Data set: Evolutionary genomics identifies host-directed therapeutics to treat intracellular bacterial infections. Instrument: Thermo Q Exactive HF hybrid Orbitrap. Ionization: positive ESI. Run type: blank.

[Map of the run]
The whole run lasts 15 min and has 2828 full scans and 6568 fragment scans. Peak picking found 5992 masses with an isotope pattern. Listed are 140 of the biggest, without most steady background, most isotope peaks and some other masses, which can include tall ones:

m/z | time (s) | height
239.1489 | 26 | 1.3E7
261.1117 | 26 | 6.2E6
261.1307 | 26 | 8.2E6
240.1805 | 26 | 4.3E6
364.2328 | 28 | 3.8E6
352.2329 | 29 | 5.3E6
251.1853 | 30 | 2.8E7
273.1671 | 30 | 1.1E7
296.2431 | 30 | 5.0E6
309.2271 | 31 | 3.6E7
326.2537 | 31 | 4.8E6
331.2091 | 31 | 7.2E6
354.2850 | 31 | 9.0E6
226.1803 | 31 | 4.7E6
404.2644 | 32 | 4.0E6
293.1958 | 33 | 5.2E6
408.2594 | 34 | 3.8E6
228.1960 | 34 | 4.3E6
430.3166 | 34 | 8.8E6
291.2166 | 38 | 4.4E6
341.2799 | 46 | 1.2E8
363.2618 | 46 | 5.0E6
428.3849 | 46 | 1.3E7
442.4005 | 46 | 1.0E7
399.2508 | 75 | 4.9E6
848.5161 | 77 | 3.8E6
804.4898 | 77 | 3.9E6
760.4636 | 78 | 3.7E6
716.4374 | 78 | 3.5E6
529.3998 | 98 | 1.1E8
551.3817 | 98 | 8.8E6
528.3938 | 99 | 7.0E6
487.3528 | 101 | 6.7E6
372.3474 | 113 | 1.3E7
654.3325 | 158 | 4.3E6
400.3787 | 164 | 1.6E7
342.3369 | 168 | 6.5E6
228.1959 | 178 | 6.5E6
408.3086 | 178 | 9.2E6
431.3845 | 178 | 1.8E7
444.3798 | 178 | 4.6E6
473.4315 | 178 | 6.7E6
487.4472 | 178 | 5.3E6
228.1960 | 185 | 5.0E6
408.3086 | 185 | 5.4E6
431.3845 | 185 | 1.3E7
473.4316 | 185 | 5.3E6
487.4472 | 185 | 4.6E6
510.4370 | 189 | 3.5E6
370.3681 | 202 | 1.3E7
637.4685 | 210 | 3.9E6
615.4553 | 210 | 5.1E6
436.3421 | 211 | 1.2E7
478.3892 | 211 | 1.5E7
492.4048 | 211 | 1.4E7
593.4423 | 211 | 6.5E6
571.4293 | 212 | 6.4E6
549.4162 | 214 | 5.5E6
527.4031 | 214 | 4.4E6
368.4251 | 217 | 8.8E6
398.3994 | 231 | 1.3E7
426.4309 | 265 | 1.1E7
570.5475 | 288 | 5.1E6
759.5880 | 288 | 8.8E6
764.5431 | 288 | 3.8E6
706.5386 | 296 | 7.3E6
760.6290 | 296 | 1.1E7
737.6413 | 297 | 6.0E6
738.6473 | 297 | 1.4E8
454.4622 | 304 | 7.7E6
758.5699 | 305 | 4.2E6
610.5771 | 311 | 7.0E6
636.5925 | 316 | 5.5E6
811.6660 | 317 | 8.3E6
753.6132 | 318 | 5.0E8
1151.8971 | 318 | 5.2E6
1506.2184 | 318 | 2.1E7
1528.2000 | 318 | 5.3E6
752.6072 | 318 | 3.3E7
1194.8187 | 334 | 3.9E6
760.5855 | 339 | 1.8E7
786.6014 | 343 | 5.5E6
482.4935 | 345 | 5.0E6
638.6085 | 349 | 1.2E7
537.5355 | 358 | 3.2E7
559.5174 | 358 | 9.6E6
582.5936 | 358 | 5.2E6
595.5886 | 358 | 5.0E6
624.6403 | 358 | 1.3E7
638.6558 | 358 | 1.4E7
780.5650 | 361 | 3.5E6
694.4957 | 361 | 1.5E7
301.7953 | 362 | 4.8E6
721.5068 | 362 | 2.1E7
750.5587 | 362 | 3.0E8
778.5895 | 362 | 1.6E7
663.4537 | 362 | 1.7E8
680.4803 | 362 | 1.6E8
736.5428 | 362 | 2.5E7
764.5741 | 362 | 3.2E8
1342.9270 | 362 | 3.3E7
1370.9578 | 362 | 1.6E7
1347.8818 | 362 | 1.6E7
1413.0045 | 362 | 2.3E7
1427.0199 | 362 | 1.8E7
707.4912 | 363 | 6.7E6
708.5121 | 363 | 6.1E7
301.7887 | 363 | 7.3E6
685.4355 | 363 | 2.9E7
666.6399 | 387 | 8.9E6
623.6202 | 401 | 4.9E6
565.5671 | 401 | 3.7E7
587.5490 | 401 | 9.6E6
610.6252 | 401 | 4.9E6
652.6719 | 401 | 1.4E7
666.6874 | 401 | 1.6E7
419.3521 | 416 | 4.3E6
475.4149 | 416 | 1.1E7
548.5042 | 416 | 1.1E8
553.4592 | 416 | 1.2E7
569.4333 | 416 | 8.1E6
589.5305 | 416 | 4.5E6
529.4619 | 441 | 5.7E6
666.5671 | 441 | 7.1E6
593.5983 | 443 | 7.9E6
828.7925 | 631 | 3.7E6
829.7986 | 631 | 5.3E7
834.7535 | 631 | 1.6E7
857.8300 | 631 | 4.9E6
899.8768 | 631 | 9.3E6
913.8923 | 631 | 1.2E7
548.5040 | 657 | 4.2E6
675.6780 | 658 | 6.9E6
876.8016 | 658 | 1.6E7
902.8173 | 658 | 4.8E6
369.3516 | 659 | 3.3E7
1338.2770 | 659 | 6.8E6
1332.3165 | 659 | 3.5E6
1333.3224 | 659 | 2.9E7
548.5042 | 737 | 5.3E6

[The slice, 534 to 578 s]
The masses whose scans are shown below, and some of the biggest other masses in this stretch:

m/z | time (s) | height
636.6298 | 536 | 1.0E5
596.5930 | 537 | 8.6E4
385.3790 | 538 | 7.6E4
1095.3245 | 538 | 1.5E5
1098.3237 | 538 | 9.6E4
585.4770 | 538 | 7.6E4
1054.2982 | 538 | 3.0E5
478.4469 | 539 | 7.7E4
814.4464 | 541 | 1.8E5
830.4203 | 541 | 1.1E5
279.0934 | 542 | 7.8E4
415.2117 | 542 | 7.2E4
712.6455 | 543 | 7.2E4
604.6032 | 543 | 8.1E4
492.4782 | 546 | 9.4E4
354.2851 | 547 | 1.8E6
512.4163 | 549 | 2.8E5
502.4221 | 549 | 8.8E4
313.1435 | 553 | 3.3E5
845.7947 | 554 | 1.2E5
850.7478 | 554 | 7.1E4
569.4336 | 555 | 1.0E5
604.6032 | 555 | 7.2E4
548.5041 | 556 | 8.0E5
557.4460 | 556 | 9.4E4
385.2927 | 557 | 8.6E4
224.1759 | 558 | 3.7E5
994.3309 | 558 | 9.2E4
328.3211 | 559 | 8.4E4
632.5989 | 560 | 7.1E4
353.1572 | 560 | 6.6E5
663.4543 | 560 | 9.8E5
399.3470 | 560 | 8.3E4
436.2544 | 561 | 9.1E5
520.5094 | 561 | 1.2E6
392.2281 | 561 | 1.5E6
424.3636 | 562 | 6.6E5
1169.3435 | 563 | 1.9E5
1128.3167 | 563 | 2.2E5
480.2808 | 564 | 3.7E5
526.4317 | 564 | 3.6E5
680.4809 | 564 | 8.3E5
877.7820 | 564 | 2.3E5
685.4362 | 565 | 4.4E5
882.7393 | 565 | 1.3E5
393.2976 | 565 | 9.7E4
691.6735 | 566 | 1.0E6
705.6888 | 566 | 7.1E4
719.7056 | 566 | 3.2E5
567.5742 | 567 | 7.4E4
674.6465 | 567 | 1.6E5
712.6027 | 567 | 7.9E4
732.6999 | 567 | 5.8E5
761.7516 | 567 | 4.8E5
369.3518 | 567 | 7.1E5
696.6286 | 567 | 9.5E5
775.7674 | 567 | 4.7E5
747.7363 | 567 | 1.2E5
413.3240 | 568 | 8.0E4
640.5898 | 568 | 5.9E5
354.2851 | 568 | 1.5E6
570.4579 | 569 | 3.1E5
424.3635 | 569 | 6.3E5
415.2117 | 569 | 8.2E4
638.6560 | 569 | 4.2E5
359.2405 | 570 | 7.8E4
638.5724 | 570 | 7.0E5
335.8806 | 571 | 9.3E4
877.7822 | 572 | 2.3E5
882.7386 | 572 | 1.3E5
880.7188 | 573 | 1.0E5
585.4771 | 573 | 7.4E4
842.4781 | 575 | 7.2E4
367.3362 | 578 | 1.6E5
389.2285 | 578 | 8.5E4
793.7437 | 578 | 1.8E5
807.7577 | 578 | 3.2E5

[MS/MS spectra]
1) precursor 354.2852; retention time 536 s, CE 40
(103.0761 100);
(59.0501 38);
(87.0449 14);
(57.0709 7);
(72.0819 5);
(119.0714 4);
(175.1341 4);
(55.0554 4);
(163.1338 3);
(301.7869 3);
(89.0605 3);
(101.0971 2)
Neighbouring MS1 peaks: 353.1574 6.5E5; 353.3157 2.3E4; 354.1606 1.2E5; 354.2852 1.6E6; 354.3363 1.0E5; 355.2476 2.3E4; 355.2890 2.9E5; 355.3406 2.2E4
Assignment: Ion C17H40NO6+, likely [M+NH4]+ of C17H36O6; structure open. Estimated probability 0.95. Likely class: Organooxygen compounds.
Chance of each structure for C17H36O6 [M+NH4]+:
  CCCCOCCOCCOCOCCOCCOCCCC (0.38)
  other (0.62)
Peaks:
  57.0709 C4H9+
  59.0501 C3H7O+
  87.0449 C4H7O2+
  103.0761 C5H11O2+
  119.0714 C5H11O3+

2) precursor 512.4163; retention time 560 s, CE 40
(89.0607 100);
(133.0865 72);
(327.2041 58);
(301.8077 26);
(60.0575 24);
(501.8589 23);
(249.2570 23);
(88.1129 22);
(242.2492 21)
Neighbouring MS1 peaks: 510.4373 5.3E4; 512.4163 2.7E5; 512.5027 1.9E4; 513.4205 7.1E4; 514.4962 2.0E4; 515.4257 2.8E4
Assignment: The ion is C26H58NO8+. Estimated probability 0.99.
Peaks:
  89.0607 C4H9O2+
  133.0865 C6H13O3+
  242.2492 C15H32NO+
  327.2041 C14H31O8+

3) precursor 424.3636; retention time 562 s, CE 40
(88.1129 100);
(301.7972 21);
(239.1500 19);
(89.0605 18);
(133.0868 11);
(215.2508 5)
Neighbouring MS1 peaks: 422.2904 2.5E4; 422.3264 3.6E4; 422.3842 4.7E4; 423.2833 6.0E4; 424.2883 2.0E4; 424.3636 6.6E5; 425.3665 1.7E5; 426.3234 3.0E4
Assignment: The ion is C22H50NO6+. Estimated probability 0.94.
Peaks:
  239.1500 C10H23O6+

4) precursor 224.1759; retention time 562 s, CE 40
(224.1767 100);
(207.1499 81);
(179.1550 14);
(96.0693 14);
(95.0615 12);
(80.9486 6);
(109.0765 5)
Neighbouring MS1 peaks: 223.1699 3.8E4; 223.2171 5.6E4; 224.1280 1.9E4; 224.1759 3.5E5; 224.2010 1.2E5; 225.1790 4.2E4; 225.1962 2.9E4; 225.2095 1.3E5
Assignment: The ion is C12H22N3O+. Estimated probability 0.96.
Peaks:
  95.0615 C5H7N2+
  109.0765 C6H9N2+
  179.1550 C11H19N2+ (CH3NO lost)
  207.1499 C12H19N2O+ (NH3 lost)
  224.1767 precursor

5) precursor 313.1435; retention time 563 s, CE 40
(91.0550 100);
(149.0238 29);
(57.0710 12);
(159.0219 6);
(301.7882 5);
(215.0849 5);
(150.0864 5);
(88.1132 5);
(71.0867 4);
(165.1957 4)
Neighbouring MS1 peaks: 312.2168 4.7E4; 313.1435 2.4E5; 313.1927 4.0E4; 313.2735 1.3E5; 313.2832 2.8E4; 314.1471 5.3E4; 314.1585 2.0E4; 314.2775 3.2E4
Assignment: [M+H]+ of C19H20O4; probably Benzyl butyl phthalate, CCCCOC(=O)c1ccccc1C(=O)OCc1ccccc1 or a near isomer. Estimated probability 0.81. Likely class: Benzene and substituted derivatives.
Peaks:
  57.0710 C4H9+
  71.0867 C5H11+
  91.0550 C7H7+
  149.0238 C8H5O3+

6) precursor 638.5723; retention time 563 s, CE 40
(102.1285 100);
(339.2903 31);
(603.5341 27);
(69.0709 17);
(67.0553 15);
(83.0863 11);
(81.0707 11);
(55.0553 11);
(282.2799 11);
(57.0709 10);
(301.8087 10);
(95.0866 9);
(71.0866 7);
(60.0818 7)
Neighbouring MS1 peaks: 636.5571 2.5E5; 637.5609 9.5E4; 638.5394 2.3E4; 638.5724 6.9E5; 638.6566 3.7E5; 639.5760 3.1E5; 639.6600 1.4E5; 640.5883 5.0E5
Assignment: The ion is C39H76NO5+. Estimated probability 1.00. Likely class: Glycerolipids.
Peaks:
  55.0553 C4H7+
  57.0709 C4H9+
  67.0553 C5H7+
  69.0709 C5H9+
  71.0866 C5H11+
  81.0707 C6H9+
  83.0863 C6H11+
  95.0866 C7H11+

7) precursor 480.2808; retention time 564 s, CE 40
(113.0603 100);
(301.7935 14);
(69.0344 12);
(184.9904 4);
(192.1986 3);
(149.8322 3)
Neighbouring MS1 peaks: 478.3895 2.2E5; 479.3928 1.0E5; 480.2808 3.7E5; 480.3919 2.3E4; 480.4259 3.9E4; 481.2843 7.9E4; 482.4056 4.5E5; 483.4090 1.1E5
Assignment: [M+NH4]+ of C22H38O10; best candidate, uncertain: C=C(C)C(=O)OCCOCCOCCOCCOCCOCCOCCOC(=O)C(=C)C. Estimated probability 0.54.
Chance of each structure for C22H38O10 [M+NH4]+:
  C=C(C)C(=O)OCCOCCOCCOCCOCCOCCOCCOC(=O)C(=C)C (0.54)
  other (0.46)
Peaks:
  69.0344 C4H5O+
  113.0603 C6H9O2+

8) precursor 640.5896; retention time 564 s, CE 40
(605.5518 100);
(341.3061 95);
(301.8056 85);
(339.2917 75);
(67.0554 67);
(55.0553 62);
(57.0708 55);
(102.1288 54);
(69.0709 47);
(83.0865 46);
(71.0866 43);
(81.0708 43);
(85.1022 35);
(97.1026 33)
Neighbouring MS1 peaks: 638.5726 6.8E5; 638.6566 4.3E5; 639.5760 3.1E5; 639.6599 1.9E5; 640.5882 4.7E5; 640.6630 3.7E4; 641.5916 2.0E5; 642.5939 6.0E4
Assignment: The ion is C39H78NO5+. Estimated probability 0.97. Likely class: Glycerolipids. This scan alone may not settle the call.
Peaks:
  55.0553 C4H7+
  57.0708 C4H9+
  67.0554 C5H7+
  69.0709 C5H9+
  71.0866 C5H11+
  81.0708 C6H9+
  83.0865 C6H11+
  85.1022 C6H13+
  97.1026 C7H13+
  339.2917 C21H39O3+
  341.3061 C21H41O3+

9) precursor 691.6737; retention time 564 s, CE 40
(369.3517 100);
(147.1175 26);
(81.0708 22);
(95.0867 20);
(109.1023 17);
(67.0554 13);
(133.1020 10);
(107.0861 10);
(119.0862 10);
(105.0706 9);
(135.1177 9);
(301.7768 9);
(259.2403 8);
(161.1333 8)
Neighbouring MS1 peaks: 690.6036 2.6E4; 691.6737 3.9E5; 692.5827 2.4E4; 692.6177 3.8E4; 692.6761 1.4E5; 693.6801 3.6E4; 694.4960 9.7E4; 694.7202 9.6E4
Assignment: By mass alone: 161.1333 C12H17+, 147.1175 C11H15+, 135.1177 C10H15+, 133.1020 C10H13+, 119.0862 C9H11+, 109.1023 C8H13+, 107.0861 C8H11+, 105.0706 C8H9+, 81.0708 C6H9+. Formula: undetermined. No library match.

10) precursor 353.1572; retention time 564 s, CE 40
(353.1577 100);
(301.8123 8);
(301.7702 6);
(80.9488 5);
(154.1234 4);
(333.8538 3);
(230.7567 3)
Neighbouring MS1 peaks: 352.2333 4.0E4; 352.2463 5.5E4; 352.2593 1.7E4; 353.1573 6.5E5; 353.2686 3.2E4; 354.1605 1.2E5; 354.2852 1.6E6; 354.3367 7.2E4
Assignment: The ion is C16H26NaO7+. This ion alone may not settle the call.

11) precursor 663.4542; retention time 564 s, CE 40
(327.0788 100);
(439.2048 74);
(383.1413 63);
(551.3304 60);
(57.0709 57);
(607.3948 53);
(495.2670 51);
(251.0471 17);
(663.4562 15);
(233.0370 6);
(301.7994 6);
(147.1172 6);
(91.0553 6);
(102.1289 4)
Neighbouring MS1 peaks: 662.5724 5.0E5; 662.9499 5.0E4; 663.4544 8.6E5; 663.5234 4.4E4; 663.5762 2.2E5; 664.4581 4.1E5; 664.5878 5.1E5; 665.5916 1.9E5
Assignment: Precursor loses C4H8 to 607.3948. By mass alone: 91.0553 C7H7+. Formula: undetermined. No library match.

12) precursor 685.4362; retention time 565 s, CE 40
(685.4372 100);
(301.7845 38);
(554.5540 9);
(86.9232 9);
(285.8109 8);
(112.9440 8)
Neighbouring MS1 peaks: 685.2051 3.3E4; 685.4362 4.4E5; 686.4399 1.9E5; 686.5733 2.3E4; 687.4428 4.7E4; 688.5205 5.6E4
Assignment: The ion is C42H63NaO4P+. This ion alone may not settle the call.

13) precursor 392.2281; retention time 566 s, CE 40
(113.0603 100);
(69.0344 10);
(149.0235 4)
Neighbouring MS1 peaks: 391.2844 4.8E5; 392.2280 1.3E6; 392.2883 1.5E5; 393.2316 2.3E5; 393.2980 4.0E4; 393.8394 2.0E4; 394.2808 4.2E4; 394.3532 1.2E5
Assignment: Ion C18H34NO8+, likely [M+NH4]+ of C18H30O8; structure open. Estimated probability 0.98.
Chance of each structure for C18H30O8 [M+NH4]+:
  C=C(C)C(=O)OCCOCCOCCOCCOCCOC(=O)C(=C)C (0.53)
  other (0.47)
Peaks:
  69.0344 C4H5O+
  113.0603 C6H9O2+

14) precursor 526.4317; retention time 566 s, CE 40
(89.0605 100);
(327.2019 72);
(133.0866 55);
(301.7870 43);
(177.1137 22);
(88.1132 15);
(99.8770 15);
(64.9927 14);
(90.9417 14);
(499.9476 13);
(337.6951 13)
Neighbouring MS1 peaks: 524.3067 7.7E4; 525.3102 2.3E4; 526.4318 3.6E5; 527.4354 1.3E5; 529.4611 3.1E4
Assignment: Ion C27H60NO8+, likely [M+NH4]+ of C27H56O8; structure open. Estimated probability 0.87.
Chance of each structure for C27H56O8 [M+NH4]+:
  CCCCCCCCCCCCCOCCOCCOCCOCCOCCOCCOCCO (0.26)
  CCCCCCCCCCCC(C)OCCOCCOCCOCCOCCOCCOCCO (in silico) (0.06)
  other (0.68)

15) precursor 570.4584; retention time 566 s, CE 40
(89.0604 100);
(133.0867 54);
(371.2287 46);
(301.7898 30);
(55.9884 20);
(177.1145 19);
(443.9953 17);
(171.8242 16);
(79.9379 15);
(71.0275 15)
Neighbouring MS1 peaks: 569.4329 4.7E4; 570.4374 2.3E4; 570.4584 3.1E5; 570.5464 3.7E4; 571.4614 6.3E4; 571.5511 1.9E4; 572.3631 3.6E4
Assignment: Best ion formula, uncertain: C29H64NO9+. This scan alone may not settle the call.

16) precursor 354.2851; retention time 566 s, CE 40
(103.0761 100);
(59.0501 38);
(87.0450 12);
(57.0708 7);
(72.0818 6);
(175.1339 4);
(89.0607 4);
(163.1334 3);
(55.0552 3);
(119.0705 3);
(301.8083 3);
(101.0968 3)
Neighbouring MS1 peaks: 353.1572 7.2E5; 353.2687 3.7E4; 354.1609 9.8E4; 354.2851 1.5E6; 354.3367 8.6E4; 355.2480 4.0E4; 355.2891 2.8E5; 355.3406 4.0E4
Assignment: Ion C17H40NO6+, likely [M+NH4]+ of C17H36O6; structure open. Estimated probability 0.95. Likely class: Organooxygen compounds.
Chance of each structure for C17H36O6 [M+NH4]+:
  CCCCOCCOCCOCOCCOCCOCCCC (0.38)
  other (0.62)
Peaks:
  57.0708 C4H9+
  59.0501 C3H7O+
  87.0450 C4H7O2+
  103.0761 C5H11O2+

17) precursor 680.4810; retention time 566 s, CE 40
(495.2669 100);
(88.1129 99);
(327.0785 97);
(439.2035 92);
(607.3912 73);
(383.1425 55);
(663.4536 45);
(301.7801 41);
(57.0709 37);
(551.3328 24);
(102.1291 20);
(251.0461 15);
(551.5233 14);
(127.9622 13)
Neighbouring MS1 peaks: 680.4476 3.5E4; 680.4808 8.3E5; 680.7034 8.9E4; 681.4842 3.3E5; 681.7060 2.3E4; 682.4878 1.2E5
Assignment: The ion is C42H67NO4P+. This ion alone may not settle the call.

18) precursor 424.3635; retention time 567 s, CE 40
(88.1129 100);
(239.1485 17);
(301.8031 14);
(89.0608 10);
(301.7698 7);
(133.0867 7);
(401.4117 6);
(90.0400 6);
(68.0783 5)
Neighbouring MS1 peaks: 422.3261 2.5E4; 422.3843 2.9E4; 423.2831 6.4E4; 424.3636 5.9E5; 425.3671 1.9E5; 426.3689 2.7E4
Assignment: Best ion formula, uncertain: C22H50NO6+. Estimated probability 0.87. Likely class: Organooxygen compounds. This scan alone may not settle the call.

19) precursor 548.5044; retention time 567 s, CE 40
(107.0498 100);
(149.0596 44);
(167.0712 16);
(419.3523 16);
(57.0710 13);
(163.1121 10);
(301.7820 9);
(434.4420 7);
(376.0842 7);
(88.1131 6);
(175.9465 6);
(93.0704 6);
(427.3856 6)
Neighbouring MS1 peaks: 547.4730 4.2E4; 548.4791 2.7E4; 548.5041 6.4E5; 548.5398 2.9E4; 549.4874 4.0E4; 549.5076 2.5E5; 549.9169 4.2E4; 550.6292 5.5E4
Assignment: [M+NH4]+ of C35H62O3; probably Irganox 1076, CCCCCCCCCCCCCCCCCCOC(=O)CCc1cc(C(C)(C)C)c(O)c(C(C)(C)C)c1 or a near isomer. Estimated probability 0.79.
Peaks:
  57.0710 C4H9+
  93.0704 C7H9+
  107.0498 C7H7O+
  163.1121 C11H15O+
  167.0712 C9H11O3+

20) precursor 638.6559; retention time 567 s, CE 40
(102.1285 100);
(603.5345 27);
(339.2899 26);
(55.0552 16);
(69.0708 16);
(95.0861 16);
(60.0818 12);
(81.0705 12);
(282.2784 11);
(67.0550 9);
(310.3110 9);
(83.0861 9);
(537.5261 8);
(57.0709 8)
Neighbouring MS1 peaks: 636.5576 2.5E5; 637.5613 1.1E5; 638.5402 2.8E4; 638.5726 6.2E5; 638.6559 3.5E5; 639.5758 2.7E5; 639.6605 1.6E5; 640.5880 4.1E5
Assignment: By mass alone: 102.1285 C6H16N+, 95.0861 C7H11+, 83.0861 C6H11+, 81.0705 C6H9+, 69.0708 C5H9+, 67.0550 C5H7+. Candidate ion formulas, none certain: C40H84N3O2+ 0.22. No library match. The spectrum may be mixed.

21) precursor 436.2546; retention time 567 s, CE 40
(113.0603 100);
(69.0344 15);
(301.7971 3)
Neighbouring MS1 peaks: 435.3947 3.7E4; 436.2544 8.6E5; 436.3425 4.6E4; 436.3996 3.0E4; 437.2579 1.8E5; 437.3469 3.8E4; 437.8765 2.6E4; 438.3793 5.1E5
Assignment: [M+NH4]+ of C20H34O9; a weak lead is C=C(C)C(=O)OCCOCCOCCOCCOCCOCCOC(=O)C(=C)C or something close to it. Estimated probability 0.51. Likely class: Carboxylic acids and derivatives.
Chance of each structure for C20H34O9 [M+NH4]+:
  C=C(C)C(=O)OCCOCCOCCOCCOCCOCCOC(=O)C(=C)C (0.30)
  other (0.70)
Peaks:
  69.0344 C4H5O+
  113.0603 C6H9O2+

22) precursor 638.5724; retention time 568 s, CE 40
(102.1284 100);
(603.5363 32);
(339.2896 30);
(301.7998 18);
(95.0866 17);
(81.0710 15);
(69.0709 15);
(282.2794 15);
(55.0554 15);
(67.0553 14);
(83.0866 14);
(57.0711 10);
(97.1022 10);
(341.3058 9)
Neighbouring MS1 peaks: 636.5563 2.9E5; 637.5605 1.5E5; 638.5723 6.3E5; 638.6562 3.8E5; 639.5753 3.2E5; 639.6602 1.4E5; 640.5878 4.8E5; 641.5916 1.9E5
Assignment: The ion is C39H76NO5+. Estimated probability 1.00.
Peaks:
  55.0554 C4H7+
  57.0711 C4H9+
  67.0553 C5H7+
  69.0709 C5H9+
  81.0710 C6H9+
  83.0866 C6H11+
  95.0866 C7H11+
  97.1022 C7H13+

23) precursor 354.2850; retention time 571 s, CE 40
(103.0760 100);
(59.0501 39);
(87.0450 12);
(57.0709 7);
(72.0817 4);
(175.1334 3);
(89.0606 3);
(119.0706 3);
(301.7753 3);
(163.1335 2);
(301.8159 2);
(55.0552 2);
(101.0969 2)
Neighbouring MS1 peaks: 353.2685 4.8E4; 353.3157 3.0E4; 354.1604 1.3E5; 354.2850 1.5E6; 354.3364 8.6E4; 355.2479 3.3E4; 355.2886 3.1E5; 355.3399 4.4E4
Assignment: Ion C17H40NO6+, likely [M+NH4]+ of C17H36O6; structure open. Estimated probability 0.95. Likely class: Organooxygen compounds.
Chance of each structure for C17H36O6 [M+NH4]+:
  CCCCOCCOCCOCOCCOCCOCCCC (0.38)
  other (0.62)
Peaks:
  57.0709 C4H9+
  59.0501 C3H7O+
  87.0450 C4H7O2+
  103.0760 C5H11O2+

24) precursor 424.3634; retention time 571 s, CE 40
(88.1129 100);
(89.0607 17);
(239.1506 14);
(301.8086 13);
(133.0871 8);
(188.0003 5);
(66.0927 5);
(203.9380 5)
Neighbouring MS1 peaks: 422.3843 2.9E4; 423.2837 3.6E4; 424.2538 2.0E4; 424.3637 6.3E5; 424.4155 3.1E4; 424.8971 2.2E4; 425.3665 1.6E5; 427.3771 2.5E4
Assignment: The ion is C22H50NO6+. Estimated probability 0.94.
Peaks:
  239.1506 C10H23O6+

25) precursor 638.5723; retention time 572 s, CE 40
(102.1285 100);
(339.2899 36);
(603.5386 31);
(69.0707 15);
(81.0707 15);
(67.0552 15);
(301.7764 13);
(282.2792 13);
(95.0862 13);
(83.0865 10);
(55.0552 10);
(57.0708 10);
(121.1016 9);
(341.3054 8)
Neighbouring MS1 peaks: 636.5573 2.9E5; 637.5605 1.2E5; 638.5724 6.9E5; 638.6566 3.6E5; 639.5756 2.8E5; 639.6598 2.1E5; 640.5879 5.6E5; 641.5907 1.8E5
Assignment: The ion is C39H76NO5+. Estimated probability 1.00. Likely class: Glycerolipids.
Peaks:
  55.0552 C4H7+
  57.0708 C4H9+
  67.0552 C5H7+
  69.0707 C5H9+
  81.0707 C6H9+
  83.0865 C6H11+
  95.0862 C7H11+
  121.1016 C9H13+
  603.5386 C39H71O4+ (H2O + NH3 lost)

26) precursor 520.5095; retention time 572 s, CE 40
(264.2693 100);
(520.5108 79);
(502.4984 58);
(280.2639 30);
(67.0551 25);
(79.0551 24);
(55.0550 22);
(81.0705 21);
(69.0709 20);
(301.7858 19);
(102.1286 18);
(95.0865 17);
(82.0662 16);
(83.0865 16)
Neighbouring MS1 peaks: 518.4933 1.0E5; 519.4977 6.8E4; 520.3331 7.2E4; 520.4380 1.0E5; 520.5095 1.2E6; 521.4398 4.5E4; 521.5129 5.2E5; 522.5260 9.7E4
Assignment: The ion is C34H66NO2+. Estimated probability 0.99.
Peaks:
  55.0550 C4H7+
  67.0551 C5H7+
  69.0709 C5H9+
  79.0551 C6H7+
  81.0705 C6H9+
  82.0662 C5H8N+
  83.0865 C6H11+
  95.0865 C7H11+
  102.1286 C6H16N+
  264.2693 C18H34N+
  520.5108 precursor

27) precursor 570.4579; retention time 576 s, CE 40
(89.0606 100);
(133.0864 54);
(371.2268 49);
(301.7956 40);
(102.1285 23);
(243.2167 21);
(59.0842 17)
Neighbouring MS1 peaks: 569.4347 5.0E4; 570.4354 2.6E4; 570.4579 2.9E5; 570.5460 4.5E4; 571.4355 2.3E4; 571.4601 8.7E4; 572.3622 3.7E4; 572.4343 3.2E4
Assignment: The ion is C29H64NO9+. Estimated probability 0.97. Likely class: Organooxygen compounds.
Peaks:
  89.0606 C4H9O2+
  133.0864 C6H13O3+

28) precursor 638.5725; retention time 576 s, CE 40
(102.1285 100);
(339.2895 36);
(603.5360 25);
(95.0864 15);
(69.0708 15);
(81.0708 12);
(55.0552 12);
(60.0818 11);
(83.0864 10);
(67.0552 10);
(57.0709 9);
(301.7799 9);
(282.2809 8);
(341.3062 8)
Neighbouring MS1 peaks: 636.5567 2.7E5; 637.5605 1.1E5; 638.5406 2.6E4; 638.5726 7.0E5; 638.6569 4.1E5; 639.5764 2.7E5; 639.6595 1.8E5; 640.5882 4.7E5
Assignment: The ion is C39H76NO5+. Estimated probability 1.00. Likely class: Glycerolipids.
Peaks:
  55.0552 C4H7+
  57.0709 C4H9+
  67.0552 C5H7+
  69.0708 C5H9+
  81.0708 C6H9+
  83.0864 C6H11+
  95.0864 C7H11+
  282.2809 C18H36NO+
  341.3062 C21H41O3+

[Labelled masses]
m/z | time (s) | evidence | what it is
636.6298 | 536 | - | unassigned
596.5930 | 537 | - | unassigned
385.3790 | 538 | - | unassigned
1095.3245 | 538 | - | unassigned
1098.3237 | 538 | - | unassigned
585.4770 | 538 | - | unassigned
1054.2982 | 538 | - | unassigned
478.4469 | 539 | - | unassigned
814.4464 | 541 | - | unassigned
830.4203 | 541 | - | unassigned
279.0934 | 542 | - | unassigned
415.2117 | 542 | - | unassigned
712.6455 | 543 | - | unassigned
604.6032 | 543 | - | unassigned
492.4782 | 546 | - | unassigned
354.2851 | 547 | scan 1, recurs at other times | probably C17H36O6 [M+NH4]+ (perhaps background, or a peak's tail)
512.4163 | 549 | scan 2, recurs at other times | C26H58NO8+ (perhaps background, or a peak's tail)
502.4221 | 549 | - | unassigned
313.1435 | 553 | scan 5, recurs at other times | likely Benzyl butyl phthalate or an isomer, C19H20O4 [M+H]+, usually a lab contaminant (perhaps background, or a peak's tail)
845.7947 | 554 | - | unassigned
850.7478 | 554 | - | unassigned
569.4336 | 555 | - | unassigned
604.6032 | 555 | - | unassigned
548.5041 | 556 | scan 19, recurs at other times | likely Irganox 1076 or an isomer, C35H62O3 [M+NH4]+, usually a lab contaminant (perhaps background, or a peak's tail)
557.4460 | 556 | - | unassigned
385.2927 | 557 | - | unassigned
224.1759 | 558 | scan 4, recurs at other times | C12H22N3O+ (perhaps background, or a peak's tail)
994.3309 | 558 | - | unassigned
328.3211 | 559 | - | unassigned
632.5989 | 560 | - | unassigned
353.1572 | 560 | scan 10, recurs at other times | probably C16H26NaO7+ (perhaps background, or a peak's tail)
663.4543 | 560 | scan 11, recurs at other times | unassigned (perhaps background, or a peak's tail)
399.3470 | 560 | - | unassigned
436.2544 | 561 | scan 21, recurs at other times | tentatively C=C(C)C(=O)OCCOCCOCCOCCOCCOCCOC(=O)C(=C)C or an isomer, C20H34O9 [M+NH4]+, usually a lab contaminant (perhaps background, or a peak's tail)
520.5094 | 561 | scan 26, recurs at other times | C34H66NO2+ (perhaps background, or a peak's tail)
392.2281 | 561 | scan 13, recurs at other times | probably C18H30O8 [M+NH4]+ (perhaps background, or a peak's tail)
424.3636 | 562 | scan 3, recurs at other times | C22H50NO6+ (perhaps background, or a peak's tail)
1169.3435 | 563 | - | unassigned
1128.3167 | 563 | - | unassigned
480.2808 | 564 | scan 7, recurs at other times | tentatively C=C(C)C(=O)OCCOCCOCCOCCOCCOCCOCCOC(=O)C(=C)C, C22H38O10 [M+NH4]+, usually a lab contaminant (perhaps background, or a peak's tail)
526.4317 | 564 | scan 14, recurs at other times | probably C27H56O8 [M+NH4]+ (perhaps background, or a peak's tail)
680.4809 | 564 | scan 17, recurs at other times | probably C42H67NO4P+ (perhaps background, or a peak's tail)
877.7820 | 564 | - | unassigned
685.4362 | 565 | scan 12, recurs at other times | probably C42H63NaO4P+ (perhaps background, or a peak's tail)
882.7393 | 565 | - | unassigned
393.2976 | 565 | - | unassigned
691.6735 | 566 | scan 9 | unassigned
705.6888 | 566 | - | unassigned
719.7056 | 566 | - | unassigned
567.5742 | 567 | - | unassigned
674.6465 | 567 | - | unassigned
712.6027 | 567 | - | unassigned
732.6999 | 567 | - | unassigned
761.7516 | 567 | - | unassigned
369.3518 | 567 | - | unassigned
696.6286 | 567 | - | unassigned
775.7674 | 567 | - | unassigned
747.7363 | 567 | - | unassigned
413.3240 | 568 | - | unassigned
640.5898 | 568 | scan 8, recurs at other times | probably C39H78NO5+ (perhaps background, or a peak's tail)
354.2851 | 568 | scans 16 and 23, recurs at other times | probably C17H36O6 [M+NH4]+ (perhaps background, or a peak's tail)
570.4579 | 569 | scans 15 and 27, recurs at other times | tentatively C29H64NO9+ (perhaps background, or a peak's tail)
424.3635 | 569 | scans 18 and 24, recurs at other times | tentatively C22H50NO6+ (perhaps background, or a peak's tail)
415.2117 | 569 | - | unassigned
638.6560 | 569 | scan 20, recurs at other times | unassigned (perhaps background, or a peak's tail)
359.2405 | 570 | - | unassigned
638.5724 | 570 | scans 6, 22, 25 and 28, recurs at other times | C39H76NO5+ (perhaps background, or a peak's tail)
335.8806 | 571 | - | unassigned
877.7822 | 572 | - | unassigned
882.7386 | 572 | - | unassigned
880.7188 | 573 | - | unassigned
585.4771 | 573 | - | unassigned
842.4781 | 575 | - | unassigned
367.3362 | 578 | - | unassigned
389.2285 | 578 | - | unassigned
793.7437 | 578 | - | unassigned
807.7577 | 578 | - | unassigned